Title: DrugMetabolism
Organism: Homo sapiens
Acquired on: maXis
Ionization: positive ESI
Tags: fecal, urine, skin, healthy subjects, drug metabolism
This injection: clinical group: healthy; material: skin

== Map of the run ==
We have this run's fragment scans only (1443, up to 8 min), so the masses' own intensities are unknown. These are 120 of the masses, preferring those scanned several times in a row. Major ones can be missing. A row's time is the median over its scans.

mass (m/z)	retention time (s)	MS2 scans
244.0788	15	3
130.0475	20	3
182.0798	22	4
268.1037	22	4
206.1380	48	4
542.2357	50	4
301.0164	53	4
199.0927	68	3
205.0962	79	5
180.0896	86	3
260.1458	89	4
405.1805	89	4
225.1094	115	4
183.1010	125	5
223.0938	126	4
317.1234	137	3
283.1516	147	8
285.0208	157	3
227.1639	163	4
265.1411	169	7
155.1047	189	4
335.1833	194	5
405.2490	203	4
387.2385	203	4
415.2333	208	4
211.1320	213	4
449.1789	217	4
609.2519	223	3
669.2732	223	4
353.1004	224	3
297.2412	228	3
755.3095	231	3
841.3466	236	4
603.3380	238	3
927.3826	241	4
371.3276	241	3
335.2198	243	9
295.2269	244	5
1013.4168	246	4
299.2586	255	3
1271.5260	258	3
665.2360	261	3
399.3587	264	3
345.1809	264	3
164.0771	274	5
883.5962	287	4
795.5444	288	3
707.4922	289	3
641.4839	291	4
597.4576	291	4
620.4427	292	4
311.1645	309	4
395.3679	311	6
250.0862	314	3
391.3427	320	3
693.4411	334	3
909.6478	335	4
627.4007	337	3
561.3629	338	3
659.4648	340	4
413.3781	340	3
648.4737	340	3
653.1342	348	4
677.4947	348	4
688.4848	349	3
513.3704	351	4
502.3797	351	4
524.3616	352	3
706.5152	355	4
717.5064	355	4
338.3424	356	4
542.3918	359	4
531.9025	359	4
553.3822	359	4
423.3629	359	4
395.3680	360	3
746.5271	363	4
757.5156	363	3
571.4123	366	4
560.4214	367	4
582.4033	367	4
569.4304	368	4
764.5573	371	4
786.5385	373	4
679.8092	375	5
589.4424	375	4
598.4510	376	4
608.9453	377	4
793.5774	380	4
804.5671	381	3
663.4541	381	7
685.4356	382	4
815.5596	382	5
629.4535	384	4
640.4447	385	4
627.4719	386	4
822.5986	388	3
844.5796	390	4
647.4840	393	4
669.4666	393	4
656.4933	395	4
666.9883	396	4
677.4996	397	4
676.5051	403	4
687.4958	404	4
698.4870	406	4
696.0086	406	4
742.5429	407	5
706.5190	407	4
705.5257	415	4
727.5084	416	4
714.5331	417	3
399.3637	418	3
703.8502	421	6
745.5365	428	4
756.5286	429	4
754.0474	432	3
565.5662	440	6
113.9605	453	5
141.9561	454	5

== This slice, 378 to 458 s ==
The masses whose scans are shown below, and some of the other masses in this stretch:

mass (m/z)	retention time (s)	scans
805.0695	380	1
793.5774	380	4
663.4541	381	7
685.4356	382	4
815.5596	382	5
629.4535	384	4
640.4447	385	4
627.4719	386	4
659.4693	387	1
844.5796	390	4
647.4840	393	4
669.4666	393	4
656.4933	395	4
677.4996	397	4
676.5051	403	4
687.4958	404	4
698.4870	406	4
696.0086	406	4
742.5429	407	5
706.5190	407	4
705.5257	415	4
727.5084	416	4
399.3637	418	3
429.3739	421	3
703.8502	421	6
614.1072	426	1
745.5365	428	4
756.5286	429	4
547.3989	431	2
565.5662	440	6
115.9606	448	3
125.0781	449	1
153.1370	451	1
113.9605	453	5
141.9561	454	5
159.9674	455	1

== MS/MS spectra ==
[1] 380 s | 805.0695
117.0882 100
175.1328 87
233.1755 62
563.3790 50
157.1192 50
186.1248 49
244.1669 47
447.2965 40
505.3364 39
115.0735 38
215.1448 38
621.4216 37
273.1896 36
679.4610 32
No confident formula. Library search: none.

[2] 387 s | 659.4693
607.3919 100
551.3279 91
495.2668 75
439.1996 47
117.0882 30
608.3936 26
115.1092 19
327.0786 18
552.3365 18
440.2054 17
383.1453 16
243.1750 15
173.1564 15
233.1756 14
No confident formula. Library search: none.

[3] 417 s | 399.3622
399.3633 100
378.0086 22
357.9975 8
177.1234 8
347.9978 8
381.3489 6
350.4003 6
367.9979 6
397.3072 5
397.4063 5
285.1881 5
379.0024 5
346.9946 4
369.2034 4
Ion formula probably C28H47O+. This scan alone may not settle the call.

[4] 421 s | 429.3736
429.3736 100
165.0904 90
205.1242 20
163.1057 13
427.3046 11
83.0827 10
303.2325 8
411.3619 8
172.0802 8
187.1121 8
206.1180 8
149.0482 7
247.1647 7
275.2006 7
Ion formula probably C29H49O2+.
Fragment ions: 165.0904: C10H13O2+; 187.1121: C13H15O+; 275.2006: C18H27O2+; 303.2325: C20H31O2+; 411.3619: C29H47O+ (H2O lost); 429.3736: C29H49O2+ precursor

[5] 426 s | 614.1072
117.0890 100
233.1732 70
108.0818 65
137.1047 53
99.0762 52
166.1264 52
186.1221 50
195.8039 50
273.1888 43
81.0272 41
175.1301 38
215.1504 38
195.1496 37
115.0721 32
Fragments with one fitting formula: 108.0818 C7H10N+. No confident formula. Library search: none.

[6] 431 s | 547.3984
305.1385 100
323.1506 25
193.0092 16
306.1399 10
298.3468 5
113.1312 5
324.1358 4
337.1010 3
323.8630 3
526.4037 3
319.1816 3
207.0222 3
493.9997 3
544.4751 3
Tentatively Tris(2-ethylhexyl)trimellitate, CCCCC(CC)COC(=O)c1ccc(C(=O)OCC(CC)CCCC)c(C(=O)OCC(CC)CCCC)c1 or a related isomer (C33H54O6, [M+H]+). This scan alone may not settle the call.
Structure candidates for C33H54O6 [M+H]+, most likely first: Tris(2-ethylhexyl)trimellitate, CCCCC(CC)COC(=O)c1ccc(C(=O)OCC(CC)CCCC)c(C(=O)OCC(CC)CCCC)c1 34%; trioctyl benzene-1,2,4-tricarboxylate, CCCCCCCCOC(=O)c1ccc(C(=O)OCCCCCCCC)c(C(=O)OCCCCCCCC)c1 15%; CCCCCC(C)COC(=O)c1ccc(C(=O)OCCC(C)CCCC)c(C(=O)OCCCCC(C)CC)c1 4%; tris(2-methylheptyl) benzene-1,2,4-tricarboxylate, CCCCCC(C)COC(=O)c1ccc(C(=O)OCC(C)CCCCC)c(C(=O)OCC(C)CCCCC)c1 4%; not listed 43%
Fragment ions: 113.1312: C8H17+; 305.1385: C17H21O5+; 323.1506: C17H23O6+

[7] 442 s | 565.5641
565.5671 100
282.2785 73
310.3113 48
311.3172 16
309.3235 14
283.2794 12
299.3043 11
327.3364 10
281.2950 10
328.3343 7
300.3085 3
[M+H]+ of C36H72N2O2; probably N-[2-(hexadecanoylamino)ethyl]octadecanamide, CCCCCCCCCCCCCCCCCC(=O)NCCNC(=O)CCCCCCCCCCCCCCC or a near isomer.
Fragment ions: 281.2950: C18H37N2+; 282.2785: C18H36NO+; 299.3043: C18H39N2O+; 309.3235: C20H41N2+; 310.3113: C20H40NO+; 327.3364: C20H43N2O+; 565.5671: C36H73N2O2+ precursor

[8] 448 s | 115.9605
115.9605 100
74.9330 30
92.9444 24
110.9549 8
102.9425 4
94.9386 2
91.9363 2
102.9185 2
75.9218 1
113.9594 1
Likely inorganic or metal-containing ion.

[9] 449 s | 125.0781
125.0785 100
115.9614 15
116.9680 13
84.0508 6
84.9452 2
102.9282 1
Likely inorganic or metal-containing ion. This scan alone may not settle the call.

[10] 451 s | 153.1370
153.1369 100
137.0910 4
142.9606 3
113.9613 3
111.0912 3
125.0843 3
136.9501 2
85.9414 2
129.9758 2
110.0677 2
Ion formula probably C9H17N2+. This scan alone may not settle the call.

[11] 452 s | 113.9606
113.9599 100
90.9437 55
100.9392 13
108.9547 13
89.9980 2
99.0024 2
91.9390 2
Likely inorganic or metal-containing ion.

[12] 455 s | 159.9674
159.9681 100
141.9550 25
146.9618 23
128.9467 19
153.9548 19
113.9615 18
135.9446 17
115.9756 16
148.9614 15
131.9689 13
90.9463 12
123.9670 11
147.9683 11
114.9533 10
Likely inorganic or metal-containing ion. This scan alone may not settle the call.

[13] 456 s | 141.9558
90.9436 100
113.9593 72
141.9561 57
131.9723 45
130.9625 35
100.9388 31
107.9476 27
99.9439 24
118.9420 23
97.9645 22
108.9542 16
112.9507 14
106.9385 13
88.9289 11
Likely inorganic or metal-containing ion.

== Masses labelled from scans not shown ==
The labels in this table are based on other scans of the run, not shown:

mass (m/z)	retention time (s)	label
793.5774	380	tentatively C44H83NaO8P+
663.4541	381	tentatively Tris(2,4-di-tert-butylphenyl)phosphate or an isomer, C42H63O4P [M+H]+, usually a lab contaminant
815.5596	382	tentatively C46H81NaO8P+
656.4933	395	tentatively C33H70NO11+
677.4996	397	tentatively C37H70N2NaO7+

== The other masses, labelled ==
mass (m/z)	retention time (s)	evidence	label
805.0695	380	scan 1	no label
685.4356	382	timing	probably [M+Na]+ of the molecule that gives 663.4541 (tentatively Tris(2,4-di-tert-butylphenyl)phosphate or an isomer), usually a lab contaminant
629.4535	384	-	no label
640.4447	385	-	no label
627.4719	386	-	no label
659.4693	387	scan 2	no label
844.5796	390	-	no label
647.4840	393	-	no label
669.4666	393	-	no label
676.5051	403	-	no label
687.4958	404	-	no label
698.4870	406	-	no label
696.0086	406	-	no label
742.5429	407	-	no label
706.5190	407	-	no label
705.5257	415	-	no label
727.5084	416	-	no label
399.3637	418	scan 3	tentatively C28H47O+
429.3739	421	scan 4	tentatively C29H49O2+
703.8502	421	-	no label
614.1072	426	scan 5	no label
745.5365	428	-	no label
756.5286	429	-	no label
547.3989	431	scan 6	tentatively Tris(2-ethylhexyl)trimellitate or an isomer, C33H54O6 [M+H]+, usually a lab contaminant
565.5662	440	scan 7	likely N-[2-(hexadecanoylamino)ethyl]octadecanamide or an isomer, C36H72N2O2 [M+H]+, usually a lab contaminant
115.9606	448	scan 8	probably an inorganic or metal-containing ion
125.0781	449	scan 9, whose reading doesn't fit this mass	no label
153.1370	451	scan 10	tentatively C9H17N2+
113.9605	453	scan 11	probably an inorganic or metal-containing ion
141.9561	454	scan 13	probably an inorganic or metal-containing ion
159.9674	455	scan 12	probably an inorganic or metal-containing ion

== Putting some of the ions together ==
- At 381 s, 2 masses probably come from one molecule, tentatively Tris(2,4-di-tert-butylphenyl)phosphate or an isomer (C42H63O4P), usually a lab contaminant: 663.4541 [M+H]+ and 685.4356 [M+Na]+.